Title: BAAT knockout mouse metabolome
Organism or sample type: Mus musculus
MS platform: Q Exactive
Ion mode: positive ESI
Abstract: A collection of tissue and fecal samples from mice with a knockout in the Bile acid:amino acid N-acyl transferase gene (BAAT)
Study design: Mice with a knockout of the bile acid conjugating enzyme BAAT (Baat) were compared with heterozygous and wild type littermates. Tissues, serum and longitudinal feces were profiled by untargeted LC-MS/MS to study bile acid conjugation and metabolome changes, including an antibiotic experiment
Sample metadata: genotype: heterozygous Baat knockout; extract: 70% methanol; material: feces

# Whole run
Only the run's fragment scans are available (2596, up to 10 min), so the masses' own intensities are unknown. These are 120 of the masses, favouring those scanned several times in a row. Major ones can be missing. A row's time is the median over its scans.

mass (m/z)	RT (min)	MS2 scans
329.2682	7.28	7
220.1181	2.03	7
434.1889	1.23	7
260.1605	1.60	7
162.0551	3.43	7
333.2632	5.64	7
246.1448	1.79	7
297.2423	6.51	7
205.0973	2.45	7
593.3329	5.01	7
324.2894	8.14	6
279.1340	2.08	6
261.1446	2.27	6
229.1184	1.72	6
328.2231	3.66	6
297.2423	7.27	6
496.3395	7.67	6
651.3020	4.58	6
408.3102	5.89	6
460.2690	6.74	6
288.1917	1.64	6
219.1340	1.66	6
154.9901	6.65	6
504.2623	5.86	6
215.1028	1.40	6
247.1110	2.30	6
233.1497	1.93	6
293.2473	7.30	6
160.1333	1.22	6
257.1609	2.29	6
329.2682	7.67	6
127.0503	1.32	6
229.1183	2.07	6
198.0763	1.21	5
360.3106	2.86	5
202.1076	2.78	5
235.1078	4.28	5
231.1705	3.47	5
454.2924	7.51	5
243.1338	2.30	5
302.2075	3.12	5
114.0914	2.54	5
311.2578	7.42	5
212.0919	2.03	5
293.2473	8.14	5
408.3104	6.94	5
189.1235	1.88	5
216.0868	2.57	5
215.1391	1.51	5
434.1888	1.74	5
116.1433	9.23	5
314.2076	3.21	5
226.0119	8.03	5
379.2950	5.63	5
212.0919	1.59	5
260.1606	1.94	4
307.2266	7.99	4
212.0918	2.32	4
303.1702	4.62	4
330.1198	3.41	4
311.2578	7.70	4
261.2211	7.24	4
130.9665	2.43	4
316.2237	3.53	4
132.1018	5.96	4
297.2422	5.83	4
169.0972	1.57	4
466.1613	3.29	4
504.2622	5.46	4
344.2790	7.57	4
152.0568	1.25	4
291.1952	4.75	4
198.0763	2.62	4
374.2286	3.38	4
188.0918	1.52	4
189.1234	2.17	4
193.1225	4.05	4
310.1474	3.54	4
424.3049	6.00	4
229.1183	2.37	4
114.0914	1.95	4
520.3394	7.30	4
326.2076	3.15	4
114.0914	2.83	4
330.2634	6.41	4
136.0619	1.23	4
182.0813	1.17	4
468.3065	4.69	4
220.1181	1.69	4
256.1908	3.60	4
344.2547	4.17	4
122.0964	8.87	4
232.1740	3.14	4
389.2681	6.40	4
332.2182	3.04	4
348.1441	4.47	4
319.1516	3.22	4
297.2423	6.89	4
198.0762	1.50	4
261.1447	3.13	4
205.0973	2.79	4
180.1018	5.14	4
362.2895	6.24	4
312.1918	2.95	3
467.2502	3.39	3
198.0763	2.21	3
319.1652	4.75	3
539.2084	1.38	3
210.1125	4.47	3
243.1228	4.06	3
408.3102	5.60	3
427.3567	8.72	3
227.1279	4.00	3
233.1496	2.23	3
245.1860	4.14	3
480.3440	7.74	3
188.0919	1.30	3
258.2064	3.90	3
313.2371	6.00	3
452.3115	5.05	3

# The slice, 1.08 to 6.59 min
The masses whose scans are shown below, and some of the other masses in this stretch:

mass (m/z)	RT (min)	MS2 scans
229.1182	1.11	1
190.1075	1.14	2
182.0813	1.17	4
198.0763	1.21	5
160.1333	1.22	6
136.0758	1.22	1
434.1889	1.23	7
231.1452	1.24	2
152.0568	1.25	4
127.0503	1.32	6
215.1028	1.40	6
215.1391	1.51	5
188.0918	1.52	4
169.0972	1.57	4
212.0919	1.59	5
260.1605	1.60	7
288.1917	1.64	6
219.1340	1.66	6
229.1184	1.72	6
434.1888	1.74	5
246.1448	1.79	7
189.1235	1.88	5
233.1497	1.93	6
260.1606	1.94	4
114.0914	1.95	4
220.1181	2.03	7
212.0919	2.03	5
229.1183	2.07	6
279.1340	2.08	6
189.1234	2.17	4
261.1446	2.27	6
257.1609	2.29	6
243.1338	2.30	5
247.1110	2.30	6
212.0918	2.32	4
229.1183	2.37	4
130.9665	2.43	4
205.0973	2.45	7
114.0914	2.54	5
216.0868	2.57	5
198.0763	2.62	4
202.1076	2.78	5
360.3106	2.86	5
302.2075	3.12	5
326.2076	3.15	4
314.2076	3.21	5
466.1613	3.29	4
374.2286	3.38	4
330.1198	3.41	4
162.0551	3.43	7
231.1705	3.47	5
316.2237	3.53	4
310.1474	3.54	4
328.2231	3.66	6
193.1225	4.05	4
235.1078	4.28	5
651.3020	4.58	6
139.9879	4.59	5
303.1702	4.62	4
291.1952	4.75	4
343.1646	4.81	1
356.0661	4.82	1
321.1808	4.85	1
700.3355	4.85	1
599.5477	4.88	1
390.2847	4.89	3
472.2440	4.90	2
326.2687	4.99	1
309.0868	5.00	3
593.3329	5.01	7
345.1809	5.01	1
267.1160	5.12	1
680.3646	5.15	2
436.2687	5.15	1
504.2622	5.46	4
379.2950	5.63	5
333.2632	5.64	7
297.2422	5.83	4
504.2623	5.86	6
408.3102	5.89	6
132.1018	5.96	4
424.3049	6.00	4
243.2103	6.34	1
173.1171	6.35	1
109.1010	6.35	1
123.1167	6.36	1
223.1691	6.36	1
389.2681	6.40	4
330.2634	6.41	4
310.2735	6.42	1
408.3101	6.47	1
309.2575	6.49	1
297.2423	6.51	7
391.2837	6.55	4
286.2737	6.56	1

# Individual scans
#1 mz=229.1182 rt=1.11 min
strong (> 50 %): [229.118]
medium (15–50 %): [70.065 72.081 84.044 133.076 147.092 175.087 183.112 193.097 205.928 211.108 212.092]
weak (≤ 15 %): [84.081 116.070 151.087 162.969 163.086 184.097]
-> C10H17N2O4+; most likely C10H16N2O4 as [M+H]+. No structure assigned. Likely class: Diazines.

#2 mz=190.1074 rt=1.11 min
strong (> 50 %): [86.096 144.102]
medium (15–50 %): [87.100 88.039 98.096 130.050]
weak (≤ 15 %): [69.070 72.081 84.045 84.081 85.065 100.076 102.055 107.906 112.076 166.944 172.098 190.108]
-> Composition C8H16NO4+; not identified further. Likely class: Carboxylic acids and derivatives.

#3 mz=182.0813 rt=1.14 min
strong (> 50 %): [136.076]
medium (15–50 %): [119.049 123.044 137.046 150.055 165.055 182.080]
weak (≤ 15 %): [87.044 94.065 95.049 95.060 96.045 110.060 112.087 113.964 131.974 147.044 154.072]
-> Composition C9H12NO3+; not identified further. Likely class: Carboxylic acids and derivatives.

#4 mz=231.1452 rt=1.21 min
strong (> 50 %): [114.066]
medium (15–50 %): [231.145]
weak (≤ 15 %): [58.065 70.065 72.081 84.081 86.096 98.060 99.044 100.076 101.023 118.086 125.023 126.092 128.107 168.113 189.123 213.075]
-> Fragments: 114.066 C4H8N3O+, 100.076 C5H10NO+, 72.081 C4H10N+. C9H19N4O3+; most likely C9H18N4O3 as [M+H]+. No structure assigned.

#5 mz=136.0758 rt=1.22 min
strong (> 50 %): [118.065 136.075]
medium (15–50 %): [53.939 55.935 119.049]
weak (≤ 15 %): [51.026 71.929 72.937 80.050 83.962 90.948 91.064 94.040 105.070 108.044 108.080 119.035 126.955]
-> Composition C8H10NO+; not identified further. May be an in-source fragment.

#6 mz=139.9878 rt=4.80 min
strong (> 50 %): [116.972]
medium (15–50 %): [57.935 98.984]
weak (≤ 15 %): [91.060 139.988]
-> Reads as inorganic or metal-containing ion.

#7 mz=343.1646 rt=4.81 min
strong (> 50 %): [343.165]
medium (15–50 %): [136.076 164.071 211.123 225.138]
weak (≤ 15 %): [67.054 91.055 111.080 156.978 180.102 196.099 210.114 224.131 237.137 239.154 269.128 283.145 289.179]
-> Best ion formula, uncertain: C19H23N2O4+. May be an in-source fragment.

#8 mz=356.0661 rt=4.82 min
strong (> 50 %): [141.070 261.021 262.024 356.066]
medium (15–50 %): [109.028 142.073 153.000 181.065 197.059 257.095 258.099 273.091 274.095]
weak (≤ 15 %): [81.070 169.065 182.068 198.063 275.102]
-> Likely calcium adduct ion: CaC10H21N2O7Cl+.

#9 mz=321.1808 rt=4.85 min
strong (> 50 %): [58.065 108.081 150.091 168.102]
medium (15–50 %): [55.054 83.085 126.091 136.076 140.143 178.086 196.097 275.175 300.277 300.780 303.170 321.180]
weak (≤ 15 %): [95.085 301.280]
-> C17H25N2O4+; most likely C17H24N2O4 as [M+H]+. No structure assigned. A better scan would help confirm this.

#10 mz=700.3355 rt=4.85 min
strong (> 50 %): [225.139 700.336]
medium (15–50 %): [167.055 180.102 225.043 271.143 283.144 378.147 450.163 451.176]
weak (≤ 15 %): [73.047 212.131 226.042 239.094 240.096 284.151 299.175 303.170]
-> No confident match or formula.

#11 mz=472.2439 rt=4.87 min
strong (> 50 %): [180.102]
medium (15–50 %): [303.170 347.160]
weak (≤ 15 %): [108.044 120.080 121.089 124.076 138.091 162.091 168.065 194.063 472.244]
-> Best ion formula, uncertain: C25H34N3O6+. Another ion of the same compound would help confirm this.

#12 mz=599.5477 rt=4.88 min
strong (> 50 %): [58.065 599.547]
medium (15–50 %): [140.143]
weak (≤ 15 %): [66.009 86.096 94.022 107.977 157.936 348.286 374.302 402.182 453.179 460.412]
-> Fragment formulas: 460.412 C26H50N7+, 140.143 C9H18N+, 58.065 C3H8N+. Best ion formula, uncertain: C35H67N8+.
Candidates for C35H66N8 [M+H]+, with the chance of each:
- CC(C)(C)CC(C)(C)Nc1nc2nc(n1)N(C1CC(C)(C)NC(C)(C)C1)CCCCCCN2C1CC(C)(C)NC(C)(C)C1, p=0.16
- Cc1nc(NC2CCCCC2)nc(N(CCCCCCN(C)C2CC(C)(C)NC(C)(C)C2)C2CC(C)(C)NC(C)(C)C2)n1, p=0.10
- other, p=0.74

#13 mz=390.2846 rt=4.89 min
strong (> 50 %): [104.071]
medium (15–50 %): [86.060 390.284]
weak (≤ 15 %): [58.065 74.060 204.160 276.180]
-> Best ion formula, uncertain: C20H40NO6+. A better scan would help confirm this.

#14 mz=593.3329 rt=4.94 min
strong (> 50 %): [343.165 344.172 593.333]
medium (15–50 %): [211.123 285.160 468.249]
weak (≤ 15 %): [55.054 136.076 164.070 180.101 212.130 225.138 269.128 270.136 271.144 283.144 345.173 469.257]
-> C33H45N4O6+; most likely C33H44N4O6 as [M+H]+. No structure assigned. Likely class: Tetrapyrroles and derivatives.
Candidates for C33H44N4O6 [M+H]+, with the chance of each:
- CCC1=C(C)C(CC2=NC(=Cc3[nH]c(CC4NC(=O)C(C)C4CC)c(C)c3CCC(=O)O)C(CCC(=O)O)=C2C)NC1=O (in silico), p=0.17
- other, p=0.83

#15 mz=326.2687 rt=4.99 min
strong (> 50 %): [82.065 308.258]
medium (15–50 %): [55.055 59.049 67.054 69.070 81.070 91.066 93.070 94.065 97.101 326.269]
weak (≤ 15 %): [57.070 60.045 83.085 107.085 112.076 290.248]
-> Tentatively the lipid SPB 19:3;O3 (C19H35NO3, [M+H]+).

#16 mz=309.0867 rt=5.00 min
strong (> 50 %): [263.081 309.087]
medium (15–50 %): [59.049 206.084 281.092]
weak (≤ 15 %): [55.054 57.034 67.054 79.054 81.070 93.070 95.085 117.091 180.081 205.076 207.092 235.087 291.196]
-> Fragments: 281.092 C16H13N2O3+, 263.081 C16H11N2O2+, 180.081 C13H10N+. [M+H]+ of C17H12N2O4, probably Flazin, O=C(O)c1cc2c([nH]c3ccccc32)c(-c2ccc(CO)o2)n1.
Candidates for C17H12N2O4 [M+H]+, with the chance of each:
- Flazin, O=C(O)c1cc2c([nH]c3ccccc32)c(-c2ccc(CO)o2)n1, p=0.72
- other, p=0.28

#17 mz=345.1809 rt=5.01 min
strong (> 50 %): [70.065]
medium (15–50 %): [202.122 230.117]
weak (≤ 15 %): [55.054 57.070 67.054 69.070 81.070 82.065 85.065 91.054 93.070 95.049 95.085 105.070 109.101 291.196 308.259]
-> Fragment formulas: 230.117 C14H16NO2+, 202.122 C13H16NO+, 70.065 C4H8N+. C19H25N2O4+; most likely C19H24N2O4 as [M+H]+. No structure assigned.
Candidates for C19H24N2O4 [M+H]+, with the chance of each:
- O=C(O)C1CCCN1C(=O)C1CCCN1C(=O)CCc1ccccc1 (in silico), p=0.15
- other, p=0.85

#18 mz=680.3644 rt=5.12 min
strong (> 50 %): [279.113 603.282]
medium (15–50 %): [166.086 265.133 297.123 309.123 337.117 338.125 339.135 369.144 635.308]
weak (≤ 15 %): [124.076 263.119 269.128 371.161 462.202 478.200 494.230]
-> Neutral losses: C2H7N to 635.308. Small ions: 124.076 C7H10NO+.

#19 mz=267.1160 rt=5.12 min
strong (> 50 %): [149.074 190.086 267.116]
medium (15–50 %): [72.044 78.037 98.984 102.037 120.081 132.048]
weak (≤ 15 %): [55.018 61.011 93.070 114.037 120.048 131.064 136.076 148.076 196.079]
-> Fragment formulas: 190.086 C11H12NO2+, 149.074 C5H13N2OS+, 120.081 C8H10N+, 102.037 C4H8NS+, 78.037 C2H8NS+, 72.044 C3H6NO+. [M+H]+ of C13H18N2O2S, probably 3-[(2-phenylacetyl)amino]-N-(2-sulfanylethyl)propanamide, O=C(CCNC(=O)Cc1ccccc1)NCCS.
Candidates for C13H18N2O2S [M+H]+, with the chance of each:
- 3-[(2-phenylacetyl)amino]-N-(2-sulfanylethyl)propanamide, O=C(CCNC(=O)Cc1ccccc1)NCCS, p=0.72
- other, p=0.28

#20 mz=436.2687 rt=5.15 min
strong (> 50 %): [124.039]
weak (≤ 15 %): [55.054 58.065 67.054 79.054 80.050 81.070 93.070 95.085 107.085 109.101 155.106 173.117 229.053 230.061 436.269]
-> Ranked ion formulas (unconfirmed): C24H38NO6+ 0.87. If C24H38NO6+: assigned product ions: 173.117 C9H17O3+, 109.101 C8H13+, 81.070 C6H9+, 67.054 C5H7+.

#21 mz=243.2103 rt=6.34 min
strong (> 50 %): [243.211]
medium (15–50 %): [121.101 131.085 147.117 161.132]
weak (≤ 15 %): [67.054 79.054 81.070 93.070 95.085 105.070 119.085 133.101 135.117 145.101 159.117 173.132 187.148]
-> Composition C18H27+; not identified further.

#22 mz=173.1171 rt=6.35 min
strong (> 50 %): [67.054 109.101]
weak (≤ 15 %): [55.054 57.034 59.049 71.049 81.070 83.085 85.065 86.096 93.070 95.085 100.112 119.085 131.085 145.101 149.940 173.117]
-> C9H17O3+; most likely C9H16O3 as [M+H]+. No structure assigned.
Candidates for C9H16O3 [M+H]+, with the chance of each:
- FA 9:1+1O, O=CCCCCCCCC(=O)O, p=0.14
- other, p=0.86

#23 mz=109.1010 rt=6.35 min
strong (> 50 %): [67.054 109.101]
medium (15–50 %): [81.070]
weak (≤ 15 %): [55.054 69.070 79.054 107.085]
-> Peaks explained: 81.070 C6H9+, 79.054 C6H7+, 67.054 C5H7+, 55.054 C4H7+. Composition C8H13+; not identified further.

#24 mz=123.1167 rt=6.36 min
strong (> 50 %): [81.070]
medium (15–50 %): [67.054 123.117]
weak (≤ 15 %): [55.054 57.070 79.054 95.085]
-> Composition C9H15+; not identified further.

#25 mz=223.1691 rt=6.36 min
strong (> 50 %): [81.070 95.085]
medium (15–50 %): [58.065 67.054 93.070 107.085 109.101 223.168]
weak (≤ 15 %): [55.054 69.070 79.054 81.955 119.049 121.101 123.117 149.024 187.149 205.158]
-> Composition C14H23O2+; not identified further.

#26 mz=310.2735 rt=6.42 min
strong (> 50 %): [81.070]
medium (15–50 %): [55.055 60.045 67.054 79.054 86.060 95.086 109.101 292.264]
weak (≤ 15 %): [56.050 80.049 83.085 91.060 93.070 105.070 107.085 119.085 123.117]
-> Composition C19H36NO2+; not identified further.

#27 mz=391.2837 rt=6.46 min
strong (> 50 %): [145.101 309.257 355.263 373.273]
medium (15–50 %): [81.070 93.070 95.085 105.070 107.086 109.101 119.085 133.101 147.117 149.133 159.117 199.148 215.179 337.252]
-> [M+H]+, C24H38O4, C(CC(=O)O)C(C)C1CCC2C3CCC4CC(O)CCC4(C)C3CC(=O)C12C, 12-Ketolithocholic acid [level 2]

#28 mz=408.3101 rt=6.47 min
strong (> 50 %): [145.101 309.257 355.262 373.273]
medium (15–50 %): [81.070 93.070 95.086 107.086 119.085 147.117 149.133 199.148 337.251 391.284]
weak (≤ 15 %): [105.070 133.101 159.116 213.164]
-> 12-Ketolithocholic acid, C24H38O4, [M+NH4]+, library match (level 2). SMILES O=C1CC2C(CCC3CC(O)CCC32C)C2CCC(C(C)CCC(=O)O)C12C Isomers are not excluded. (Lipids and lipid-like molecules > Steroids and steroid derivatives)

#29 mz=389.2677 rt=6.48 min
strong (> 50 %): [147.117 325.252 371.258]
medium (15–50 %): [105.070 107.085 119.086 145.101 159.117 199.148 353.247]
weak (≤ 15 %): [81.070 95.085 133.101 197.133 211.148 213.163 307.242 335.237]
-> Fragment formulas: 371.258 C24H35O3+, 325.252 C23H33O+. Composition C24H37O4+; not identified further. Likely class: Steroids and steroid derivatives.

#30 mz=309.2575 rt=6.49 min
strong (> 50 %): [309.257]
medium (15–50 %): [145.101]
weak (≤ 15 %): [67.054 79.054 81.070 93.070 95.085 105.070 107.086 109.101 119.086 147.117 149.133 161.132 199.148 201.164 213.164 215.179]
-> Best ion formula, uncertain: C23H33+. May be an in-source fragment.

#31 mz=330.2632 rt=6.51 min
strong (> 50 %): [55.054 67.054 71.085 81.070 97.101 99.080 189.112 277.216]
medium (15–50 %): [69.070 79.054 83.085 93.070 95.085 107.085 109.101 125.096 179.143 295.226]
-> C18H36NO4+; most likely C18H32O4 as [M+NH4]+. No structure assigned.

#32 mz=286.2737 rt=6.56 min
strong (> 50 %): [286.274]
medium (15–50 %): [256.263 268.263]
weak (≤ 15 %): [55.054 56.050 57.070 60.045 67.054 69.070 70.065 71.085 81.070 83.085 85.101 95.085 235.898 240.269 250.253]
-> Assigned product ions: 268.263 C17H34NO+, 256.263 C16H34NO+, 56.050 C3H6N+. Composition C17H36NO2+; not identified further. Likely class: Organooxygen compounds.

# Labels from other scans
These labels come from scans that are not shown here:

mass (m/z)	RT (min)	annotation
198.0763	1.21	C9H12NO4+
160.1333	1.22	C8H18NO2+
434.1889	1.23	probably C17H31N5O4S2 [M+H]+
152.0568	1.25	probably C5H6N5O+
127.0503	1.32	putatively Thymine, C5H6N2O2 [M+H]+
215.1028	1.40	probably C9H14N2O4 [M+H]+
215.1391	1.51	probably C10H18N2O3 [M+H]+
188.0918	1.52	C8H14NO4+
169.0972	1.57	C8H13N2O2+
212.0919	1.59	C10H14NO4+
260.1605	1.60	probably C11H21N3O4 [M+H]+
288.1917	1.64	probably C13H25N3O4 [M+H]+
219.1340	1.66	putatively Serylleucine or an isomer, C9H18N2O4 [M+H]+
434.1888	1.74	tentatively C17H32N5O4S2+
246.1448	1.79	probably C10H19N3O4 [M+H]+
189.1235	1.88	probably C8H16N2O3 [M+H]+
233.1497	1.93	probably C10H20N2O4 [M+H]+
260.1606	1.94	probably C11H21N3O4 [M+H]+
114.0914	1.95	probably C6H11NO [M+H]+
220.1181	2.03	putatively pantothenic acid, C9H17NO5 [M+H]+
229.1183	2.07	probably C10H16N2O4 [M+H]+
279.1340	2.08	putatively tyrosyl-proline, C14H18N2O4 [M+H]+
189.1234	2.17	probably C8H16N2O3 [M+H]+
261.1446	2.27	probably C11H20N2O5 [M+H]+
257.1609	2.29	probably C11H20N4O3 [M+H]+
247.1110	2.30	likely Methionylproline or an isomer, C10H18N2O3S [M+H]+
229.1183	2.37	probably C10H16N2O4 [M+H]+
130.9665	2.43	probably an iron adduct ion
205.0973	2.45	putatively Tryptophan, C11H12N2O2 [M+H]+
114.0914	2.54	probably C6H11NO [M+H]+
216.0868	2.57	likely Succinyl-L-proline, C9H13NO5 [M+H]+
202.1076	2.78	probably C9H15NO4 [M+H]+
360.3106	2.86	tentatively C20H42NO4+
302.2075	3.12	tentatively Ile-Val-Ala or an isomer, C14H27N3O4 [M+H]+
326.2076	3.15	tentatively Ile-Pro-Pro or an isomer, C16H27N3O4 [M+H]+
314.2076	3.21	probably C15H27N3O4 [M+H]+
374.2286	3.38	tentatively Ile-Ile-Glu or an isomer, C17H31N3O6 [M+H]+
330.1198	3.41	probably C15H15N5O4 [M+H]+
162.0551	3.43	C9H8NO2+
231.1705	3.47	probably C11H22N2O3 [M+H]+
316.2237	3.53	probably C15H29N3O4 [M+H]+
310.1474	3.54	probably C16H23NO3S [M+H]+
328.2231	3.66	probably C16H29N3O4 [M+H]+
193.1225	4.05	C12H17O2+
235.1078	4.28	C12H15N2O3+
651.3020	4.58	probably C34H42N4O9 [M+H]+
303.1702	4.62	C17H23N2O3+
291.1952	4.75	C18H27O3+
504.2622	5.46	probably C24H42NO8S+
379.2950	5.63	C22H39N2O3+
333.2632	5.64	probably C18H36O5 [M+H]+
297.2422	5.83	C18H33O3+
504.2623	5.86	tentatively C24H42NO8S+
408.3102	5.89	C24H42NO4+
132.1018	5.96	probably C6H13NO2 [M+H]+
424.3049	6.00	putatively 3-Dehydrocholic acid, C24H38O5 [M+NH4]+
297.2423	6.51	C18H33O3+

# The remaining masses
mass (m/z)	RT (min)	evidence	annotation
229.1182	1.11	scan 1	probably C10H16N2O4 [M+H]+
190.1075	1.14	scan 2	C8H16NO4+
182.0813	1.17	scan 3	C9H12NO3+
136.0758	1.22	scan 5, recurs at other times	C8H10NO+ (perhaps background, or a peak's tail)
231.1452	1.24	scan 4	probably C9H18N4O3 [M+H]+
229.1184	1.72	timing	probably [M+H-NH3]+ of the molecule that gives 246.1448 (C10H19N3O4)
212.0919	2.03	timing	probably [M+H-NH3]+ of the molecule that gives 229.1183 (C10H16N2O4)
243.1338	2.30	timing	probably [M+H-H2O]+ of the molecule that gives 261.1446 (C11H20N2O5)
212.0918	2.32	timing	probably [M+H-NH3]+ of the molecule that gives 229.1183 (C10H16N2O4)
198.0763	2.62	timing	probably [M+H-H2O]+ of the molecule that gives 216.0868 (likely Succinyl-L-proline)
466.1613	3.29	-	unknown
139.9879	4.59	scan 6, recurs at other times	probably an inorganic or metal-containing ion (perhaps background, or a peak's tail)
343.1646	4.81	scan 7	tentatively C19H23N2O4+
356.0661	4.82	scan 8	probably a calcium adduct ion
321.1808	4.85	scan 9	probably C17H24N2O4 [M+H]+
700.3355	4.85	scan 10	unknown
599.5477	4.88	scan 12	tentatively C35H67N8+
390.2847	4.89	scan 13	tentatively C20H40NO6+
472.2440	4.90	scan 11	tentatively C25H34N3O6+
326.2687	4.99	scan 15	tentatively SPB 19:3;O3, C19H35NO3 [M+H]+
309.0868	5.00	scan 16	likely Flazin, C17H12N2O4 [M+H]+
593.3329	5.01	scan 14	probably C33H44N4O6 [M+H]+
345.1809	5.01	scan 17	probably C19H24N2O4 [M+H]+
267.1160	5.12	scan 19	likely 3-[(2-phenylacetyl)amino]-N-(2-sulfanylethyl)propanamide, C13H18N2O2S [M+H]+
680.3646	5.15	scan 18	unknown
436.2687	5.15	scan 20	unknown
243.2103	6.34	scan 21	C18H27+
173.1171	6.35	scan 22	probably C9H16O3 [M+H]+
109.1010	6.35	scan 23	C8H13+
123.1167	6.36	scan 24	C9H15+
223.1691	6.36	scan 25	C14H23O2+
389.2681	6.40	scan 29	C24H37O4+
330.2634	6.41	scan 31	probably C18H32O4 [M+NH4]+
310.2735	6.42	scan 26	C19H36NO2+
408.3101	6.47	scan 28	putatively 12-Ketolithocholic acid, C24H38O4 [M+NH4]+
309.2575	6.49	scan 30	tentatively C23H33+
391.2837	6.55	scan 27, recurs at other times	putatively 12-Ketolithocholic acid, C24H38O4 [M+H]+ (perhaps background, or a peak's tail)
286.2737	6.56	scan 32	C17H36NO2+

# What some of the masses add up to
- At 1.79 min, 2 masses probably come from one molecule, C10H19N3O4: 246.1448 [M+H]+ and 229.1184 [M+H-NH3]+.
- At 2.07 min, 2 masses probably come from one molecule, C10H16N2O4: 229.1183 [M+H]+ and 212.0919 [M+H-NH3]+.
- At 2.27 min, 2 masses probably come from one molecule, C11H20N2O5: 261.1446 [M+H]+ and 243.1338 [M+H-H2O]+.
- At 2.37 min, 2 masses probably come from one molecule, C10H16N2O4: 229.1183 [M+H]+ and 212.0918 [M+H-NH3]+.
- At 2.57 min, 2 masses probably come from one molecule, likely Succinyl-L-proline (C9H13NO5): 216.0868 [M+H]+ and 198.0763 [M+H-H2O]+.